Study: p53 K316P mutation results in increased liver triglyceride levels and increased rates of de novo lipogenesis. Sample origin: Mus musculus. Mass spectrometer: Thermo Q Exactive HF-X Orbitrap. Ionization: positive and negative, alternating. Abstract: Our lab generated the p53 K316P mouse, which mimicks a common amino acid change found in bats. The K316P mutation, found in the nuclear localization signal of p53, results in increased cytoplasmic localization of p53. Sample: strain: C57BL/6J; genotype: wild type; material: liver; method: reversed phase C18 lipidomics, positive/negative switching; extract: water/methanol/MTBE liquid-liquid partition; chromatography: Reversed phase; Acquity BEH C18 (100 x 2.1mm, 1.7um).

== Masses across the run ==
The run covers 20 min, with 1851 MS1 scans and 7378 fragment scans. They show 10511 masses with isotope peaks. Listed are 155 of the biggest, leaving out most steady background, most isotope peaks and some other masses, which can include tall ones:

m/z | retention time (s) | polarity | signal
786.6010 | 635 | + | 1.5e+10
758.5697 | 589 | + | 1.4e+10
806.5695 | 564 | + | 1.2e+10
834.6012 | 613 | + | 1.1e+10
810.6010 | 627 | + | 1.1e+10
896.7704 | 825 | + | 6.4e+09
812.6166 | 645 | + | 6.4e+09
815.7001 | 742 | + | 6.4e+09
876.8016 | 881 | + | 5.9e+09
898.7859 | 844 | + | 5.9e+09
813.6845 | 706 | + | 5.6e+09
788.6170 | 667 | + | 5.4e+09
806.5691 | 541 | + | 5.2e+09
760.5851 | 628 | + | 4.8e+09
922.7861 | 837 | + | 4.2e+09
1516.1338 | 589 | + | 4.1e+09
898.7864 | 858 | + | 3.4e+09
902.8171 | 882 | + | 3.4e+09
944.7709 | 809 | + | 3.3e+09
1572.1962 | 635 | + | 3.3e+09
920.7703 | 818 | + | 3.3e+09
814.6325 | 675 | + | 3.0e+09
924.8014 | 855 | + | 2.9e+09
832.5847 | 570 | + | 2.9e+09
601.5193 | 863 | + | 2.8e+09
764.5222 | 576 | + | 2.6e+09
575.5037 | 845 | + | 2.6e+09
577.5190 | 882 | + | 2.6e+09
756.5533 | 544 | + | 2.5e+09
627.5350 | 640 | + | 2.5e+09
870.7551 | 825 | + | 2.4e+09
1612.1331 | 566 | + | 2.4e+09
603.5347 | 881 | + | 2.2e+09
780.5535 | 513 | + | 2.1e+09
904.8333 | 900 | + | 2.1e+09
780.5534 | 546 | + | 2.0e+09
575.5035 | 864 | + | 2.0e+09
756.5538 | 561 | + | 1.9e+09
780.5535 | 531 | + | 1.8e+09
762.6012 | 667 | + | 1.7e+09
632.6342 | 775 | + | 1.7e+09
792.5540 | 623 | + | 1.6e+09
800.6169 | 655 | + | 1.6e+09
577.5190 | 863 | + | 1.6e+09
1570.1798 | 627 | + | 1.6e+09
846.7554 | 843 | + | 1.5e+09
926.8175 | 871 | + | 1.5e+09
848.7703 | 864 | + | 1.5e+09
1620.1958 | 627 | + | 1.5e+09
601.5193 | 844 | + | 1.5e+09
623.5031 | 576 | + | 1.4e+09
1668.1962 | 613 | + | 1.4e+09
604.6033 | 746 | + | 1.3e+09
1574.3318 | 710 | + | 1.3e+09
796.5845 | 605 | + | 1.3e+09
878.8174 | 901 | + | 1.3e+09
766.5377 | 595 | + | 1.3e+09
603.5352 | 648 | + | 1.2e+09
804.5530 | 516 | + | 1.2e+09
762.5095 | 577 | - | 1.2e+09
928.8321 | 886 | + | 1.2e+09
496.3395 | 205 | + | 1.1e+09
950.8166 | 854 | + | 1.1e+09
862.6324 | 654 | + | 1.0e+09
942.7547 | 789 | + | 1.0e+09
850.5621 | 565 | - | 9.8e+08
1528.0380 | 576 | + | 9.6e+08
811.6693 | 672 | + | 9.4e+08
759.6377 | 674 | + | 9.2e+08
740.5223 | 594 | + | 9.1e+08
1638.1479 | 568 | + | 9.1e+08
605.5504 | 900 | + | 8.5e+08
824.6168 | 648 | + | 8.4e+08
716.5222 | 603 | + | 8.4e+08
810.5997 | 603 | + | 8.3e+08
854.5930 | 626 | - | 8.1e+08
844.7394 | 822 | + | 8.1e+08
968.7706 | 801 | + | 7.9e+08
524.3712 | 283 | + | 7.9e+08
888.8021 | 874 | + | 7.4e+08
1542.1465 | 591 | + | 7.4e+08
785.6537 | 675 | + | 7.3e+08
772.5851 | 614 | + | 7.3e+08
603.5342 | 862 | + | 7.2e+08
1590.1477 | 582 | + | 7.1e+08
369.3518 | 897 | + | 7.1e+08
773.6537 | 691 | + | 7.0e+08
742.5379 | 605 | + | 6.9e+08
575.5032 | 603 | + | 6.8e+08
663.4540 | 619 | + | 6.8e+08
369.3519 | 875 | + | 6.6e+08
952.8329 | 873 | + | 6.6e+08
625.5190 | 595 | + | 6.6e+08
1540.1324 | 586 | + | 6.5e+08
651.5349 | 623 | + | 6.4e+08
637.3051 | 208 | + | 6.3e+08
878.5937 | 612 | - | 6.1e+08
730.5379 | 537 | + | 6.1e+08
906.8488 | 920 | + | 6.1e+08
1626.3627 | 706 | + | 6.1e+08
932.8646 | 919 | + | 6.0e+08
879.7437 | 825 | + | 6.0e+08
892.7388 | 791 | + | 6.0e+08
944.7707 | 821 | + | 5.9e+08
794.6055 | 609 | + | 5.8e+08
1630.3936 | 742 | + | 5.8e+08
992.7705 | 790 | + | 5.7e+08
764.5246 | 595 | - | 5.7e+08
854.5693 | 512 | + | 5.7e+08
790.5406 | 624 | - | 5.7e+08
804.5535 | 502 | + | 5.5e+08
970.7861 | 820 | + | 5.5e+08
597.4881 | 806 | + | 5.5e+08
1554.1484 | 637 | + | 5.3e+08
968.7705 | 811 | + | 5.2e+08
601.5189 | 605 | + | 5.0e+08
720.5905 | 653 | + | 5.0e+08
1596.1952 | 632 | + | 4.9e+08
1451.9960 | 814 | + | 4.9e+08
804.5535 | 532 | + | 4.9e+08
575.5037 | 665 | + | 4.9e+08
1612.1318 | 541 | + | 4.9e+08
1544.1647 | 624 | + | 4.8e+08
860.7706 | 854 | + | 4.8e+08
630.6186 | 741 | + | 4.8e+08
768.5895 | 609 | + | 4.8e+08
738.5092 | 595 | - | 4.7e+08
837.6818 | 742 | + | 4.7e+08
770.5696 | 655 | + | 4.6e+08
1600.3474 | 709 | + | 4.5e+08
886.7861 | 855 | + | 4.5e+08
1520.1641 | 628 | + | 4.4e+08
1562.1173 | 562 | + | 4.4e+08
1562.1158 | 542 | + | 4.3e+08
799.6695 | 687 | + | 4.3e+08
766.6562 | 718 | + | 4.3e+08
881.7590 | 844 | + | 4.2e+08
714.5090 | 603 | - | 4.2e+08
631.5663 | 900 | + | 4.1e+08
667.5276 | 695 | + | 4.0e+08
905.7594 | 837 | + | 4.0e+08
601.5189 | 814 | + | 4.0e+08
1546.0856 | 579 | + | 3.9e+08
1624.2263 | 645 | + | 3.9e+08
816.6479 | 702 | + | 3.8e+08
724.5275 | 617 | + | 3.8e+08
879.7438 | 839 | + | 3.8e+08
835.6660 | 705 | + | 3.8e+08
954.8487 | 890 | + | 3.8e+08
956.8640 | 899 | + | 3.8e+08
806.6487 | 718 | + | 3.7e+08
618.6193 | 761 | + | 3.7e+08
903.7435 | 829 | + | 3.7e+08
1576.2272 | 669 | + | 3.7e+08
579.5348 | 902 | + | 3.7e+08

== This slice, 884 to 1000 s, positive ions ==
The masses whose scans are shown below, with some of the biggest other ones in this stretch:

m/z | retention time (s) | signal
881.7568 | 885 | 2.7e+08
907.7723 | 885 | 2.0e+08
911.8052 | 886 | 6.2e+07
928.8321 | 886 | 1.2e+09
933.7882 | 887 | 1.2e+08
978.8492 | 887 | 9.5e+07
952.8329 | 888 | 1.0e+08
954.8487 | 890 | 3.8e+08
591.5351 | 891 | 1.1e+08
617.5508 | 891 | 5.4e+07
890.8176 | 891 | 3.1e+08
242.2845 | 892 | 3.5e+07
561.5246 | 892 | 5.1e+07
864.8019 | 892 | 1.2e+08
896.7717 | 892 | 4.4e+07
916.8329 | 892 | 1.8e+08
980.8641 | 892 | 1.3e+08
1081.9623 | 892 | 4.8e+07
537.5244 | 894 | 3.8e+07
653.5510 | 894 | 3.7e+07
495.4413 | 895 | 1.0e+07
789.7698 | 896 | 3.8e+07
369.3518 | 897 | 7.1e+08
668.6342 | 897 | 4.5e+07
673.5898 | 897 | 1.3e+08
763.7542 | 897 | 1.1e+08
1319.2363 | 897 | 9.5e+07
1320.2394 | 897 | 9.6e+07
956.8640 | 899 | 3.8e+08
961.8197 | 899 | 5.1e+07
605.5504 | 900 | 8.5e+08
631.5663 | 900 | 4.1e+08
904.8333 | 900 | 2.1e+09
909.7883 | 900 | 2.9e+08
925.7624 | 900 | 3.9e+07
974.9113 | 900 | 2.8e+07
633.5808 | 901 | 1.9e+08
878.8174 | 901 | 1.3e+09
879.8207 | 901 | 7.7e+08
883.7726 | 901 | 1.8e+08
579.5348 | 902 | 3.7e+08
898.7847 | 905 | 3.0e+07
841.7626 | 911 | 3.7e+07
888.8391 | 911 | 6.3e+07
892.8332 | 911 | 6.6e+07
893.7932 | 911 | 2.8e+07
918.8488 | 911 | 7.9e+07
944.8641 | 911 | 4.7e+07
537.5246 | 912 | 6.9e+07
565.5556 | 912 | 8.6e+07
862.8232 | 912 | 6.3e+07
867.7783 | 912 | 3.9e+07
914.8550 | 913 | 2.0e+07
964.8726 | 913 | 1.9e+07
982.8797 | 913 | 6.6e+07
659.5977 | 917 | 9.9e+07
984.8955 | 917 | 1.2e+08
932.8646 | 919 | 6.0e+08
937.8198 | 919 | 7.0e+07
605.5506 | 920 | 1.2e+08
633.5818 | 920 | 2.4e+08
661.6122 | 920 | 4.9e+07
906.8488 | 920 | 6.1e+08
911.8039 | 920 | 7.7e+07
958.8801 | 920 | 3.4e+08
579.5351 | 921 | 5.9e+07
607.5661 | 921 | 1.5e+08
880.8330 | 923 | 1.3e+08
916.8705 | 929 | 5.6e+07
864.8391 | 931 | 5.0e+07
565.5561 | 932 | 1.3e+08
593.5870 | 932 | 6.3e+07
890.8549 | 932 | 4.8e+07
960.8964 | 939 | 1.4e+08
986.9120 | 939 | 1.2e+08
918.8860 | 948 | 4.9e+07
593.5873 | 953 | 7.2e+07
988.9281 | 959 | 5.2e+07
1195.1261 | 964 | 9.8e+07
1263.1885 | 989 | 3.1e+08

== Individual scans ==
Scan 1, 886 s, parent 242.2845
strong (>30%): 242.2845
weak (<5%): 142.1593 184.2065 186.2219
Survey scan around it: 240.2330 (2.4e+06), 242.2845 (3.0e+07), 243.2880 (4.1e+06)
[M]+ of C16H36N; probably Tetrabutylammonium, CCCC[N+](CCCC)(CCCC)CCCC or a near isomer. Likely class: Organonitrogen compounds.
Peak assignments: 142.1593: C9H20N+ (loss of C7H16); 184.2065: C12H26N+ (loss of C4H10); 186.2219: C12H28N+ (loss of C4H8); 242.2845: precursor
Chance of each structure for C16H36N [M]+: 48% Tetrabutylammonium, CCCC[N+](CCCC)(CCCC)CCCC; 52% none of these

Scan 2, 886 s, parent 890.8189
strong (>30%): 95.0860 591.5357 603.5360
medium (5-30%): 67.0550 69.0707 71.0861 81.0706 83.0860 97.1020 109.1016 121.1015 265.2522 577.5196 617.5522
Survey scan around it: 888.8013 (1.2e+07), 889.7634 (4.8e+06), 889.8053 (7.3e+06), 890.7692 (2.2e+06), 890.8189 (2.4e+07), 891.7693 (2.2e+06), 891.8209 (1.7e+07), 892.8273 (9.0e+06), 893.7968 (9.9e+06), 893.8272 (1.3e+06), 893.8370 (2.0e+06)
[M+NH4]+ of TG 53:2, C56H104O6 (rule-based lipid annotation).
Peak assignments: 67.0550: C5H7+; 69.0707: C5H9+; 71.0861: C5H11+; 81.0706: C6H9+; 83.0860: C6H11+; 95.0860: C7H11+; 97.1020: C7H13+; 109.1016: C8H13+; 121.1015: C9H13+; 577.5196: C37H69O4+; 591.5357: C38H71O4+; 603.5360: C39H71O4+; 617.5522: C40H73O4+

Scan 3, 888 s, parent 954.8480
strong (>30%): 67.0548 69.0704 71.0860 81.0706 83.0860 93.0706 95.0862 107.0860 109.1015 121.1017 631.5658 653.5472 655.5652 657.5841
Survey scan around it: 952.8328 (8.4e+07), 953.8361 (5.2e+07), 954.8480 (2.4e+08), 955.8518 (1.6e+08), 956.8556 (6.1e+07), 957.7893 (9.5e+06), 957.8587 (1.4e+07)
Level 3: TG 58:5 | C61H108O6 | [M+NH4]+.
Peak assignments: 67.0548: C5H7+; 69.0704: C5H9+; 71.0860: C5H11+; 81.0706: C6H9+; 83.0860: C6H11+; 93.0706: C7H9+; 95.0862: C7H11+; 107.0860: C8H11+; 109.1015: C8H13+; 121.1017: C9H13+; 631.5658: C41H75O4+; 655.5652: C43H75O4+; 657.5841: C43H77O4+

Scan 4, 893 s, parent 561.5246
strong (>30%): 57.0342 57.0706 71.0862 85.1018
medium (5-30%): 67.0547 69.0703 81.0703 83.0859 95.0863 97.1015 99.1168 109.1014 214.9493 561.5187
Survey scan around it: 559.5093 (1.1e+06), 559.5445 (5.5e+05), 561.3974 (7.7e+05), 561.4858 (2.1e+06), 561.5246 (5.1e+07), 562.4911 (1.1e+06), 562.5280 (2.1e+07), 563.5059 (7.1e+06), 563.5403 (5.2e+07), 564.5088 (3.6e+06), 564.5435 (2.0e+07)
Ion formula probably C37H69O3+. A better scan would help confirm this.
Peak assignments: 57.0342: C3H5O+; 57.0706: C4H9+; 67.0547: C5H7+; 69.0703: C5H9+; 71.0862: C5H11+; 81.0703: C6H9+; 83.0859: C6H11+; 85.1018: C6H13+; 95.0863: C7H11+; 97.1015: C7H13+; 99.1168: C7H15+; 109.1014: C8H13+
Chance of each structure for C37H68O3 [M+H]+: 4% CC(C)CCCCCCCCCCCOCC(CO)OCCCCCCCCC1CCC2C(C1)C1C3CCC3C21; 4% CCCCCCCCCCCCCCOCC(CO)OCCCCCCCCC1CCC2C3C=CCCC3C2C1; 3% CCCCCCCCCCCCCCOCC(CO)OCCCCCCCCC1CCC2C(C1)C1C3CCC3C21; 3% CC(C)CCCCCCCCCCCOCC(CO)OCCCCCCCCC1CCC2C3C=CCCC3C2C1; 86% none of these

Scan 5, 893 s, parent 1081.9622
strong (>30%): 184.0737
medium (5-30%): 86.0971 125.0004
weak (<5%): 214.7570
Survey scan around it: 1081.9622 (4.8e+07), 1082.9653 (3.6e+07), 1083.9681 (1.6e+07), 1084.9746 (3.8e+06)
Ion formula probably C65H130N2O7P+.
Peak assignments: 86.0971: C5H12N+; 125.0004: C2H6O4P+; 184.0737: C5H15NO4P+

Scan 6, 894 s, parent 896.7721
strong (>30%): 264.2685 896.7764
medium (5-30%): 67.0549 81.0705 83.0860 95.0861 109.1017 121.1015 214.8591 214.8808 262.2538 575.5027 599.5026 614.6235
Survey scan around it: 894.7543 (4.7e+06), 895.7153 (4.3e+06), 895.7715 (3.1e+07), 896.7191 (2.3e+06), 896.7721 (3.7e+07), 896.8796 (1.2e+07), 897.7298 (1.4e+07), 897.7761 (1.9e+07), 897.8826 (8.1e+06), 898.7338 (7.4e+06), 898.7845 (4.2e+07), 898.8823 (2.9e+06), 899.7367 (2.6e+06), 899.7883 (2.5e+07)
Ion formula probably C56H104NaO6+. What was isolated is the M+1 isotope of that ion.

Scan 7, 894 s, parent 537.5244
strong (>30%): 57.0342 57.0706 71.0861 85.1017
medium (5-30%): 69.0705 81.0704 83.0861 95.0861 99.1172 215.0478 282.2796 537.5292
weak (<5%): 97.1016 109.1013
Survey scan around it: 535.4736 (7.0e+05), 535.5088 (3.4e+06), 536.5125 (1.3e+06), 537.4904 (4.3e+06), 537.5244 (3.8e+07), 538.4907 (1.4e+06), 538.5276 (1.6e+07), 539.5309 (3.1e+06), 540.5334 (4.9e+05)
Ion formula probably C35H69O3+.
Peak assignments: 57.0342: C3H5O+; 57.0706: C4H9+; 69.0705: C5H9+; 71.0861: C5H11+; 81.0704: C6H9+; 83.0861: C6H11+; 85.1017: C6H13+; 95.0861: C7H11+; 99.1172: C7H15+; 109.1013: C8H13+; 537.5292: precursor

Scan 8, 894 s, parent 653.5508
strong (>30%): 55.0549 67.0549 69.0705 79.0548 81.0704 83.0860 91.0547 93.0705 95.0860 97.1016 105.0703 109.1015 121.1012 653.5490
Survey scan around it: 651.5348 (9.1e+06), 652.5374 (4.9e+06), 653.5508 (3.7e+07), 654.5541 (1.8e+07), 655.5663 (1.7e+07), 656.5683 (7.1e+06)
C43H73O4+; most likely C43H74O5 as [M+H-H2O]+. No structure assigned.
Peak assignments: 55.0549: C4H7+; 67.0549: C5H7+; 69.0705: C5H9+; 79.0548: C6H7+; 81.0704: C6H9+; 83.0860: C6H11+; 91.0547: C7H7+; 93.0705: C7H9+; 95.0860: C7H11+; 97.1016: C7H13+; 105.0703: C8H9+; 109.1015: C8H13+; 121.1012: C9H13+; 653.5490: precursor

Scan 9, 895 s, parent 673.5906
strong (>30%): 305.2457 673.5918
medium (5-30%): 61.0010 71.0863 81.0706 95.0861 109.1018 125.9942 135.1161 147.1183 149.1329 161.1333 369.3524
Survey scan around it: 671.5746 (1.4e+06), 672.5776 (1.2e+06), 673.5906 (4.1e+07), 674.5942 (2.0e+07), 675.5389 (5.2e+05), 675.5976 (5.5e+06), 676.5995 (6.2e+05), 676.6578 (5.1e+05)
C45H78NaO2+; most likely C45H78O2 as [M+Na]+. No structure assigned.
Peak assignments: 71.0863: C5H11+; 81.0706: C6H9+; 95.0861: C7H11+; 109.1018: C8H13+; 147.1183: C11H15+; 149.1329: C11H17+; 161.1333: C12H17+; 305.2457: C18H34NaO2+; 369.3524: C27H45+; 673.5918: precursor

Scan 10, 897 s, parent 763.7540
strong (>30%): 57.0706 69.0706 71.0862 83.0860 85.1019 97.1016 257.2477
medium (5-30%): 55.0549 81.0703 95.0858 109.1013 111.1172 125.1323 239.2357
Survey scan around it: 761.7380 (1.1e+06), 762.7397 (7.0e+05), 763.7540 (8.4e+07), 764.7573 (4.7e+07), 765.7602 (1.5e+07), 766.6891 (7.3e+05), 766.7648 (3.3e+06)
Fragments with one fitting formula: 125.1323 C9H17+, 111.1172 C8H15+, 109.1013 C8H13+, 97.1016 C7H13+, 95.0858 C7H11+, 85.1019 C6H13+, 83.0860 C6H11+, 81.0703 C6H9+, 71.0862 C5H11+, 69.0706 C5H9+, 57.0706 C4H9+, 55.0549 C4H7+. No formula scored well. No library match.

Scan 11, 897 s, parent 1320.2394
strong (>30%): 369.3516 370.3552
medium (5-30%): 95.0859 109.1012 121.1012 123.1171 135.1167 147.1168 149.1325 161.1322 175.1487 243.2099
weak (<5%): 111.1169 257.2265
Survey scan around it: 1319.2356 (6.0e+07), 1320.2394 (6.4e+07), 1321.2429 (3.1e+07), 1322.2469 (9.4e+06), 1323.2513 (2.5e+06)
Fragments with one fitting formula: 149.1325 C11H17+, 147.1168 C11H15+, 135.1167 C10H15+, 123.1171 C9H15+, 121.1012 C9H13+, 109.1012 C8H13+, 95.0859 C7H11+. No formula scored well. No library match.

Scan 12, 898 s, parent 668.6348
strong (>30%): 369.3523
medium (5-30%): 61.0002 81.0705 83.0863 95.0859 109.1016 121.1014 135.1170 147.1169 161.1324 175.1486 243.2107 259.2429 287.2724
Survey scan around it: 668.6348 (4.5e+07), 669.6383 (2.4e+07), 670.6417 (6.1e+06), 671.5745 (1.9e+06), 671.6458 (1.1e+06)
Comes out with scan 9, and the two masses fit one molecule, C45H78O2, as [M+Na]+ there and [M+NH4]+ here. cholesteryl ester; CE 18:1; C45H78O2; [M+NH4]+.
Peak assignments: 81.0705: C6H9+; 83.0863: C6H11+; 95.0859: C7H11+; 109.1016: C8H13+; 121.1014: C9H13+; 135.1170: C10H15+; 147.1169: C11H15+; 161.1324: C12H17+; 175.1486: C13H19+; 243.2107: C18H27+; 259.2429: C19H31+; 369.3523: C27H45+

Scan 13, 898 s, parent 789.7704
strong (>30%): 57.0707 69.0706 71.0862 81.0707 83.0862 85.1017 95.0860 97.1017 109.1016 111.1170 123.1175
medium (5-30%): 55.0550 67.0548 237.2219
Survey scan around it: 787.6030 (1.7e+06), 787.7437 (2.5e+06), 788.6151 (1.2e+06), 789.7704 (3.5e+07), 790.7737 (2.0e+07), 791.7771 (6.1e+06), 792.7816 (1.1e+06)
Fragments with one fitting formula: 123.1175 C9H15+, 111.1170 C8H15+, 109.1016 C8H13+, 97.1017 C7H13+, 95.0860 C7H11+, 85.1017 C6H13+, 83.0862 C6H11+, 81.0707 C6H9+, 71.0862 C5H11+, 69.0706 C5H9+, 67.0548 C5H7+, 57.0707 C4H9+, 55.0550 C4H7+. No formula scored well. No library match.

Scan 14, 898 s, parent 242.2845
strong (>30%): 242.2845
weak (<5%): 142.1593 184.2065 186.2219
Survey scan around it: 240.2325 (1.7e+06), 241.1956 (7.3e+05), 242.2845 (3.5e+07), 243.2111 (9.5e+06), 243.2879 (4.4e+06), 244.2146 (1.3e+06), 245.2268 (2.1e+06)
[M]+ of C16H36N; probably Tetrabutylammonium, CCCC[N+](CCCC)(CCCC)CCCC or a near isomer.
Peak assignments: 142.1593: C9H20N+ (loss of C7H16); 184.2065: C12H26N+ (loss of C4H10); 186.2219: C12H28N+ (loss of C4H8); 242.2845: precursor
Chance of each structure for C16H36N [M]+: 48% Tetrabutylammonium, CCCC[N+](CCCC)(CCCC)CCCC; 52% none of these

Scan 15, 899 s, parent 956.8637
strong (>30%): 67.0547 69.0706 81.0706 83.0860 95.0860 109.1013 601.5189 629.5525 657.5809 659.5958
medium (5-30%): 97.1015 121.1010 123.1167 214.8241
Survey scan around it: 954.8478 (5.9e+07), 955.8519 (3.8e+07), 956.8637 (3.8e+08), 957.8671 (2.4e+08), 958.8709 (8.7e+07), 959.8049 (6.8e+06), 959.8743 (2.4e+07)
Level 3: TG 58:4 | C61H110O6 | [M+NH4]+.
Peak assignments: 67.0547: C5H7+; 69.0706: C5H9+; 81.0706: C6H9+; 83.0860: C6H11+; 95.0860: C7H11+; 97.1015: C7H13+; 109.1013: C8H13+; 121.1010: C9H13+; 123.1167: C9H15+; 601.5189: C39H69O4+; 629.5525: C41H73O4+; 657.5809: C43H77O4+

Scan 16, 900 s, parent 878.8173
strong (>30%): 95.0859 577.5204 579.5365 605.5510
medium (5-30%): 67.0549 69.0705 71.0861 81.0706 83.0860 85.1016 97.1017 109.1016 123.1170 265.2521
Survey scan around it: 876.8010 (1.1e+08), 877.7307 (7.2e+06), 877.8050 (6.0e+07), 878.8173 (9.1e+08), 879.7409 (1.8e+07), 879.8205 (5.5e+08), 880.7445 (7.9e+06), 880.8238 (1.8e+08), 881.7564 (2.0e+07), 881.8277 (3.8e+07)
Lipid: TG 52:1 (C55H104O6, [M+NH4]+).
Peak assignments: 67.0549: C5H7+; 69.0705: C5H9+; 71.0861: C5H11+; 81.0706: C6H9+; 83.0860: C6H11+; 85.1016: C6H13+; 95.0859: C7H11+; 97.1017: C7H13+; 109.1016: C8H13+; 123.1170: C9H15+; 577.5204: C37H69O4+; 579.5365: C37H71O4+; 605.5510: C39H73O4+

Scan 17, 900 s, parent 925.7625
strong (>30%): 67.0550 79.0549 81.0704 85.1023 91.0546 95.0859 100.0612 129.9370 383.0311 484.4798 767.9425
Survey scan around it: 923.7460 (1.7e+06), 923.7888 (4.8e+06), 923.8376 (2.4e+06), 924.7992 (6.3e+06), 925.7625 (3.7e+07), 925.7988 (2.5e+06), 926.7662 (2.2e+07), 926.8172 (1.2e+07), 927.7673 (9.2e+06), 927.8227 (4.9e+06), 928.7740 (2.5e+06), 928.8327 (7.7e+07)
Ion formula probably C57H106KO6+.
Peak assignments: 67.0550: C5H7+; 79.0549: C6H7+; 81.0704: C6H9+; 85.1023: C6H13+; 91.0546: C7H7+; 95.0859: C7H11+

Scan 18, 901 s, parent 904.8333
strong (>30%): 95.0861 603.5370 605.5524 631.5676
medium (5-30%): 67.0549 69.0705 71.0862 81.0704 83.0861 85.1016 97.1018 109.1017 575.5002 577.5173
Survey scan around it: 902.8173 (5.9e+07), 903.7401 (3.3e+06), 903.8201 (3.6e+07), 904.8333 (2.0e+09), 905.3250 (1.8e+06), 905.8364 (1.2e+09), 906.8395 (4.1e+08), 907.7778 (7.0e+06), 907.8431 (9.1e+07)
Appears at about the same time as scan 17, and together they fit one molecule, C57H106O6, as [M+K]+ there and [M+NH4]+ here. Level 3: TG 54:2 | C57H106O6 | [M+NH4]+.
Peak assignments: 67.0549: C5H7+; 69.0705: C5H9+; 71.0862: C5H11+; 81.0704: C6H9+; 83.0861: C6H11+; 85.1016: C6H13+; 95.0861: C7H11+; 97.1018: C7H13+; 109.1017: C8H13+; 603.5370: C39H71O4+; 605.5524: C39H73O4+; 631.5676: C41H75O4+

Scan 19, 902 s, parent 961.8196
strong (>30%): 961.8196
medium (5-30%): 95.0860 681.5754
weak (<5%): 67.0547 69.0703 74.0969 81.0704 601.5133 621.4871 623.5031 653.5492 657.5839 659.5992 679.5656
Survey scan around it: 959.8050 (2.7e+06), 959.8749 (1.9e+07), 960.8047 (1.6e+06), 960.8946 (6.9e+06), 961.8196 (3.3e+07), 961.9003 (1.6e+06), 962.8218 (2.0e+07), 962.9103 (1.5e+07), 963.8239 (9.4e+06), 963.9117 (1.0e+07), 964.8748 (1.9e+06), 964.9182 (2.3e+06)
Appears at about the same time as scan 15, and together they fit one molecule, C61H110O6, as [M+NH4]+ there and [M+Na]+ here. The ion is then C61H110NaO6+.
Peak assignments: 67.0547: C5H7+; 69.0703: C5H9+; 81.0704: C6H9+; 95.0860: C7H11+; 621.4871: C39H66NaO4+; 653.5492: C41H74NaO4+; 961.8196: precursor

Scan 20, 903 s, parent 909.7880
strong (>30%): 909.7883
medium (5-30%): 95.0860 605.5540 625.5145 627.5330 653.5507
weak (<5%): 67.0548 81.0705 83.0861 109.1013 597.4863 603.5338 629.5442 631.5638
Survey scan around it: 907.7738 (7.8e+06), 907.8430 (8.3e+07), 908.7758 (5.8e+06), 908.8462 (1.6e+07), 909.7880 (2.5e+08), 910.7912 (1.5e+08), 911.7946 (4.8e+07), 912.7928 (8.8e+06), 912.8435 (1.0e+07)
Comes out with scan 18, and together they fit one molecule, C57H106O6, as [M+NH4]+ there and [M+Na]+ here. So this ion is probably C57H106NaO6+.
Peak assignments: 67.0548: C5H7+; 81.0705: C6H9+; 83.0861: C6H11+; 95.0860: C7H11+; 109.1013: C8H13+; 597.4863: C37H66NaO4+; 603.5338: C37H72NaO4+; 605.5540: C39H73O4+; 627.5330: C39H72NaO4+; 631.5638: C39H76NaO4+; 653.5507: C41H74NaO4+; 909.7883: precursor

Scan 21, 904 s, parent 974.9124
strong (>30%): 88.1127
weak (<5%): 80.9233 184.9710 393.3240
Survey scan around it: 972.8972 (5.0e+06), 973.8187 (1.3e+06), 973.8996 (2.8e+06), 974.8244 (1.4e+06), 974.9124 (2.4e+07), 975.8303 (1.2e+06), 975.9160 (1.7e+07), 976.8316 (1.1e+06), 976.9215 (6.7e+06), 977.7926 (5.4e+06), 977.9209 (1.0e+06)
Ion formula probably C62H120NO6+.

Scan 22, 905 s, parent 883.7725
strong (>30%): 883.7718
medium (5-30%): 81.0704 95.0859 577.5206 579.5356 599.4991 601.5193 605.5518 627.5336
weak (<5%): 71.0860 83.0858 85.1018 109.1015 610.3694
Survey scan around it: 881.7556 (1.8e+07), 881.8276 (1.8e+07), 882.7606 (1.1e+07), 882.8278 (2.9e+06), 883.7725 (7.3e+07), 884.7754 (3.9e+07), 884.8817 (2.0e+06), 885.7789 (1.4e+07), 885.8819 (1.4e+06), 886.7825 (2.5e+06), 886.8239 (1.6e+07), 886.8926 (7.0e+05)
Elutes with scan 16, and together they fit one molecule, C55H104O6, as [M+NH4]+ there and [M+Na]+ here. The ion is then C55H104NaO6+.
Peak assignments: 71.0860: C5H11+; 81.0704: C6H9+; 83.0858: C6H11+; 85.1018: C6H13+; 95.0859: C7H11+; 109.1015: C8H13+; 627.5336: C39H72NaO4+; 883.7718: precursor

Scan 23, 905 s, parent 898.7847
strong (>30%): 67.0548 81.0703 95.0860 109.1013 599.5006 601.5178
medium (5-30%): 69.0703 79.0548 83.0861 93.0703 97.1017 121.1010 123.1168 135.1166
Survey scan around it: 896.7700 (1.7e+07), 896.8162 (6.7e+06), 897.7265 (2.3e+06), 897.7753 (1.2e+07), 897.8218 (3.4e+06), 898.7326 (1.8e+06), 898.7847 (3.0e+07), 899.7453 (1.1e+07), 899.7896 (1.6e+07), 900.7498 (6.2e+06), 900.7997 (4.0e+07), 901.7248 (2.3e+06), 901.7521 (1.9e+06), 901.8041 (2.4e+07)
The ion is C57H104NO6+.
Peak assignments: 67.0548: C5H7+; 69.0703: C5H9+; 79.0548: C6H7+; 81.0703: C6H9+; 83.0861: C6H11+; 93.0703: C7H9+; 95.0860: C7H11+; 97.1017: C7H13+; 109.1013: C8H13+; 121.1010: C9H13+; 123.1168: C9H15+; 135.1166: C10H15+

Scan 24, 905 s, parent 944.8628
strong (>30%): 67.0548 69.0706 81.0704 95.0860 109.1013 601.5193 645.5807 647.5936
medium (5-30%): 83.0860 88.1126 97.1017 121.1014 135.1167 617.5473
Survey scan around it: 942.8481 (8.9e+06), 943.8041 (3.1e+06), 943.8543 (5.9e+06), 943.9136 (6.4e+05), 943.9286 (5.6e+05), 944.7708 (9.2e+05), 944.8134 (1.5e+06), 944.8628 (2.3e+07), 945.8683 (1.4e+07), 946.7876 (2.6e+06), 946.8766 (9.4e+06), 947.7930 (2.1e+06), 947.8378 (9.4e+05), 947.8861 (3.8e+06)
The ion is C60H114NO6+.
Peak assignments: 67.0548: C5H7+; 69.0706: C5H9+; 81.0704: C6H9+; 83.0860: C6H11+; 95.0860: C7H11+; 97.1017: C7H13+; 109.1013: C8H13+; 121.1014: C9H13+; 135.1167: C10H15+; 601.5193: C39H69O4+

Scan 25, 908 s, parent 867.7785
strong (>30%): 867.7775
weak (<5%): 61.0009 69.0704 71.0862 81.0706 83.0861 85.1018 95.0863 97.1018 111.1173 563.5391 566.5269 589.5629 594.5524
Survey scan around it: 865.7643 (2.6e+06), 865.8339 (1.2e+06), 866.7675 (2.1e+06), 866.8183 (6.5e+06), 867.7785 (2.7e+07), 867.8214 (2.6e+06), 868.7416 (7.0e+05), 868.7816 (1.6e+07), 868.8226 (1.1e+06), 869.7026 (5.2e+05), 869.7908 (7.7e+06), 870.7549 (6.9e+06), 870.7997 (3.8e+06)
Ion formula probably C55H104NaO5+.
Peak assignments: 69.0704: C5H9+; 71.0862: C5H11+; 81.0706: C6H9+; 83.0861: C6H11+; 85.1018: C6H13+; 95.0863: C7H11+; 97.1018: C7H13+; 111.1173: C8H15+; 867.7775: precursor

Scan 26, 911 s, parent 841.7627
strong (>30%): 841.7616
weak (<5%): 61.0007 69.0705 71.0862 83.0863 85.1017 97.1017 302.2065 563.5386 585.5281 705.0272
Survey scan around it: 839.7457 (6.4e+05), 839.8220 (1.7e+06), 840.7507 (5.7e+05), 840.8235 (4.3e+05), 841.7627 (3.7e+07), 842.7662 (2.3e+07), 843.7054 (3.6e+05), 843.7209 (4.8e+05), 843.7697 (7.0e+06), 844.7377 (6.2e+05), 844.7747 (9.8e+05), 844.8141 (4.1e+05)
Ion formula probably C53H102NaO5+.
Peak assignments: 69.0705: C5H9+; 71.0862: C5H11+; 83.0863: C6H11+; 85.1017: C6H13+; 97.1017: C7H13+; 563.5386: C35H72NaO3+; 841.7616: precursor

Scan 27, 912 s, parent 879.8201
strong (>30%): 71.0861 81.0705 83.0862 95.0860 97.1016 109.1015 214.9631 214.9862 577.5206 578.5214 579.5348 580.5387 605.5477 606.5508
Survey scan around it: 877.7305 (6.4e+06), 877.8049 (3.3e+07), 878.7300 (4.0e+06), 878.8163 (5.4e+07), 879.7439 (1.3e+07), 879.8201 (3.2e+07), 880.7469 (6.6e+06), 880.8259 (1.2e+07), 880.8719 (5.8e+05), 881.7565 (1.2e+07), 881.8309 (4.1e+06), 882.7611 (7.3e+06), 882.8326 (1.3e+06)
The ion is C55H108NO6+. Likely class: Glycerolipids. What was isolated is the M+1 isotope of that ion.

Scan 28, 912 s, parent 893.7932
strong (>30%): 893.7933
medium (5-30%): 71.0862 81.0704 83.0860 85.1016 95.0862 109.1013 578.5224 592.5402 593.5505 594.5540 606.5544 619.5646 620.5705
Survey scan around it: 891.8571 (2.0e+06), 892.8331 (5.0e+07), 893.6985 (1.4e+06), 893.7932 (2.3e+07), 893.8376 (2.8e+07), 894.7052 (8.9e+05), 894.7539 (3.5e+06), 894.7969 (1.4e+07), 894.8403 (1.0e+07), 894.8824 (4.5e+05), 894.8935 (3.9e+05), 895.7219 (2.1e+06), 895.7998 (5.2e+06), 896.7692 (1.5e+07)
Ion formula probably C57H106NaO5+. This ion alone may not settle the call. The spectrum may be mixed.
Peak assignments: 71.0862: C5H11+; 81.0704: C6H9+; 83.0860: C6H11+; 85.1016: C6H13+; 95.0862: C7H11+; 109.1013: C8H13+; 619.5646: C38H76NaO4+; 893.7933: precursor

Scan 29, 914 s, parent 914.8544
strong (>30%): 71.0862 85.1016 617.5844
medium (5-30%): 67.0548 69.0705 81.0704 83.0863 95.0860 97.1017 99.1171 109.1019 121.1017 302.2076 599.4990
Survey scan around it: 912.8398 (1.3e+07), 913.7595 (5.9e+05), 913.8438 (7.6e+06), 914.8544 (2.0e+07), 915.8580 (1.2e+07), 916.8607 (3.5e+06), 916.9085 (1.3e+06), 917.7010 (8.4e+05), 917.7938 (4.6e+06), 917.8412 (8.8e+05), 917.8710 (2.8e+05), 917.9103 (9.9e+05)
Ion formula probably C59H112NO5+.
Peak assignments: 67.0548: C5H7+; 69.0705: C5H9+; 71.0862: C5H11+; 81.0704: C6H9+; 83.0863: C6H11+; 85.1016: C6H13+; 95.0860: C7H11+; 97.1017: C7H13+; 99.1171: C7H15+; 109.1019: C8H13+; 121.1017: C9H13+

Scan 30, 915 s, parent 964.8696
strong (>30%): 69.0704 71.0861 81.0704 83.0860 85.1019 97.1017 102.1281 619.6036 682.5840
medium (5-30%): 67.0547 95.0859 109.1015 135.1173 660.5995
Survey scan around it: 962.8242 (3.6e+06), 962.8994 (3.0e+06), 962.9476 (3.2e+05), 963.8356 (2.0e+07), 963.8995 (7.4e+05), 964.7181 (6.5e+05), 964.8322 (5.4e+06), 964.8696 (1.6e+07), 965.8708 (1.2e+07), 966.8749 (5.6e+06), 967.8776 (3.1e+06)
Ion formula probably C63H114NO5+. This ion alone may not settle the call.
Peak assignments: 67.0547: C5H7+; 69.0704: C5H9+; 71.0861: C5H11+; 81.0704: C6H9+; 83.0860: C6H11+; 85.1019: C6H13+; 95.0859: C7H11+; 97.1017: C7H13+; 102.1281: C6H16N+; 109.1015: C8H13+; 135.1173: C10H15+; 619.6036: C41H79O3+

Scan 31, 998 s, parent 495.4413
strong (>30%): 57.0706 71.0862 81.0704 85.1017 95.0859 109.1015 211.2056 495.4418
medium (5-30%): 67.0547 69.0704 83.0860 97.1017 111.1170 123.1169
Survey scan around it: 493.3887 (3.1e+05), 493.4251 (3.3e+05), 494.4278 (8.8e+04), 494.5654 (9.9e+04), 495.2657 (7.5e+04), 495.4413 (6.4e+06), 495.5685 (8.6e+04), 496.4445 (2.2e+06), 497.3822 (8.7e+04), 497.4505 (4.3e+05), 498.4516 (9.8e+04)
The ion is C31H59O4+.
Peak assignments: 57.0706: C4H9+; 67.0547: C5H7+; 69.0704: C5H9+; 71.0862: C5H11+; 81.0704: C6H9+; 83.0860: C6H11+; 85.1017: C6H13+; 95.0859: C7H11+; 97.1017: C7H13+; 109.1015: C8H13+; 111.1170: C8H15+; 123.1169: C9H15+; 211.2056: C14H27O+; 495.4418: precursor

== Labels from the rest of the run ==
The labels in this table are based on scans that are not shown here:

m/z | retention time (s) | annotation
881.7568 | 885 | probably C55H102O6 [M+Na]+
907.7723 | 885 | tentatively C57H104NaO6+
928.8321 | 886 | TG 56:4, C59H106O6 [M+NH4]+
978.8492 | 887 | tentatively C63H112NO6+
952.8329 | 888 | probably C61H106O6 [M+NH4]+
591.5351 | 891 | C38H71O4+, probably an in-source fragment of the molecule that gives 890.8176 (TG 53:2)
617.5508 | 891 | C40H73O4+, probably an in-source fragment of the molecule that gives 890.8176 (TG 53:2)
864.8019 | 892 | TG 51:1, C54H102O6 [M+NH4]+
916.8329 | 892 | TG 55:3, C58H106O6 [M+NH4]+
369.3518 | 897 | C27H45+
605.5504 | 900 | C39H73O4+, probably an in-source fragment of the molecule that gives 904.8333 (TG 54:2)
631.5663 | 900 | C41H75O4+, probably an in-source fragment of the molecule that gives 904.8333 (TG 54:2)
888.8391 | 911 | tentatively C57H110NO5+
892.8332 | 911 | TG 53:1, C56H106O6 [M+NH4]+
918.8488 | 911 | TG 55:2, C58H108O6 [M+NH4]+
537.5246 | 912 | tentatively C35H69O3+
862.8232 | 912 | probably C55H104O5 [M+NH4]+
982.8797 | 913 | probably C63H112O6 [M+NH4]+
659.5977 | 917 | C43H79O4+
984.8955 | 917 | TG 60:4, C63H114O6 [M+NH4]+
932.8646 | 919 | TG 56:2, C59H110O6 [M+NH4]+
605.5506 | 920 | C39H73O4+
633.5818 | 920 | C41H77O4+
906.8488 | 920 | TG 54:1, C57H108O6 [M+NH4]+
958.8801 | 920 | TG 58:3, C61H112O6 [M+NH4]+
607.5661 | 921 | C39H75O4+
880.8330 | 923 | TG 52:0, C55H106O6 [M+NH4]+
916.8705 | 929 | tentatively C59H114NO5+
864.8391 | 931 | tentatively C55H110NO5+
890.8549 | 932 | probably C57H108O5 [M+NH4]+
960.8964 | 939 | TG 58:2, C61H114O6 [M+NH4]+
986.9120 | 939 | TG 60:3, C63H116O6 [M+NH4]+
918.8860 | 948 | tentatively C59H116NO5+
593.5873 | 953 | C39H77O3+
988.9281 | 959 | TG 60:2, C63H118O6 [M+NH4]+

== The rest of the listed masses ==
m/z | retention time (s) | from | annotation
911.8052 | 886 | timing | probably [M+H]+ of the molecule that gives 928.8321 (TG 56:4)
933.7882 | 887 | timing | probably [M+Na]+ of the molecule that gives 928.8321 (TG 56:4)
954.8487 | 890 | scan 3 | TG 58:5, C61H108O6 [M+NH4]+
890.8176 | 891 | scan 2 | TG 53:2, C56H104O6 [M+NH4]+
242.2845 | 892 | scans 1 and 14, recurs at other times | likely Tetrabutylammonium or an isomer, C16H36N [M]+, usually a lab contaminant (perhaps background, or a peak's tail)
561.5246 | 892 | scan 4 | tentatively C37H69O3+
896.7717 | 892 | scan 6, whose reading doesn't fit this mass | unknown
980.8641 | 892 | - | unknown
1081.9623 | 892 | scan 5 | tentatively C65H130N2O7P+
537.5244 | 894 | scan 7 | tentatively C35H69O3+
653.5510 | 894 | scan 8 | probably C43H74O5 [M+H-H2O]+
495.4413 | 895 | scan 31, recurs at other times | C31H59O4+ (perhaps background, or a peak's tail)
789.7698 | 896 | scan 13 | unknown
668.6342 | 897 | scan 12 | CE 18:1, C45H78O2 [M+NH4]+
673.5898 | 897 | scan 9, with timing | probably [M+Na]+ of the molecule that gives 668.6342 (CE 18:1)
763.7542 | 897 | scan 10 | unknown
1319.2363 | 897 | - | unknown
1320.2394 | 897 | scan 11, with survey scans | probably an isotope peak of 1319.2363
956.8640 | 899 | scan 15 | TG 58:4, C61H110O6 [M+NH4]+
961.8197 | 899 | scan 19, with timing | probably [M+Na]+ of the molecule that gives 956.8640 (TG 58:4)
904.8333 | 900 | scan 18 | TG 54:2, C57H106O6 [M+NH4]+
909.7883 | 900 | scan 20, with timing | probably [M+Na]+ of the molecule that gives 904.8333 (TG 54:2)
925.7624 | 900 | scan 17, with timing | probably [M+K]+ of the molecule that gives 904.8333 (TG 54:2)
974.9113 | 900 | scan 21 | tentatively C62H120NO6+
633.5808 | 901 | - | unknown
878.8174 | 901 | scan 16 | TG 52:1, C55H104O6 [M+NH4]+
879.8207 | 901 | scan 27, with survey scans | probably an isotope peak of 878.8174
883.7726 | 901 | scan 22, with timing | probably [M+Na]+ of the molecule that gives 878.8174 (TG 52:1)
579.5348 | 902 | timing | probably an in-source fragment of the molecule that gives 878.8174 (TG 52:1)
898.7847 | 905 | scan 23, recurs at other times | C57H104NO6+ (perhaps background, or a peak's tail)
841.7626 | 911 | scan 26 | tentatively C53H102NaO5+
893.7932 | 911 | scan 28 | tentatively C57H106NaO5+ (the spectrum may be mixed)
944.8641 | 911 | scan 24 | C60H114NO6+
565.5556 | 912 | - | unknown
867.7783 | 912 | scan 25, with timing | probably [M+Na]+ of the molecule that gives 862.8232 (C55H104O5)
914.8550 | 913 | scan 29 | tentatively C59H112NO5+
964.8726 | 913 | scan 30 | tentatively C63H114NO5+
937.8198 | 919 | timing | probably [M+Na]+ of the molecule that gives 932.8646 (TG 56:2)
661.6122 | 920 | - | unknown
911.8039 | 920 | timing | probably [M+Na]+ of the molecule that gives 906.8488 (TG 54:1)
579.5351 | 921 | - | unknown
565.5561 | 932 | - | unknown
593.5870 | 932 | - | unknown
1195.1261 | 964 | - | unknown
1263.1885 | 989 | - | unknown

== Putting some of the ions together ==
- At 886 s, 3 masses probably come from one molecule, TG 56:4 (C59H106O6): 928.8321 [M+NH4]+, 911.8052 [M+H]+ and 933.7882 [M+Na]+.
- At 891 s, 3 masses probably come from one molecule, TG 53:2 (C56H104O6): 890.8176 [M+NH4]+, 591.5351 fragment and 617.5508 fragment.
- At 897 s, 2 masses probably come from one molecule, CE 18:1 (C45H78O2): 668.6342 [M+NH4]+ and 673.5898 [M+Na]+.
- At 899 s, 2 masses probably come from one molecule, TG 58:4 (C61H110O6): 956.8640 [M+NH4]+ and 961.8197 [M+Na]+.
- At 900 s, 5 masses probably come from one molecule, TG 54:2 (C57H106O6): 904.8333 [M+NH4]+, 909.7883 [M+Na]+, 925.7624 [M+K]+, 605.5504 fragment and 631.5663 fragment.
- At 901 s, 3 masses probably come from one molecule, TG 52:1 (C55H104O6): 878.8174 [M+NH4]+, 883.7726 [M+Na]+ and 579.5348 fragment.
- At 912 s, 2 masses probably come from one molecule, C55H104O5: 862.8232 [M+NH4]+ and 867.7783 [M+Na]+.
- At 919 s, 2 masses probably come from one molecule, TG 56:2 (C59H110O6): 932.8646 [M+NH4]+ and 937.8198 [M+Na]+.
- At 920 s, 2 masses probably come from one molecule, TG 54:1 (C57H108O6): 906.8488 [M+NH4]+ and 911.8039 [M+Na]+.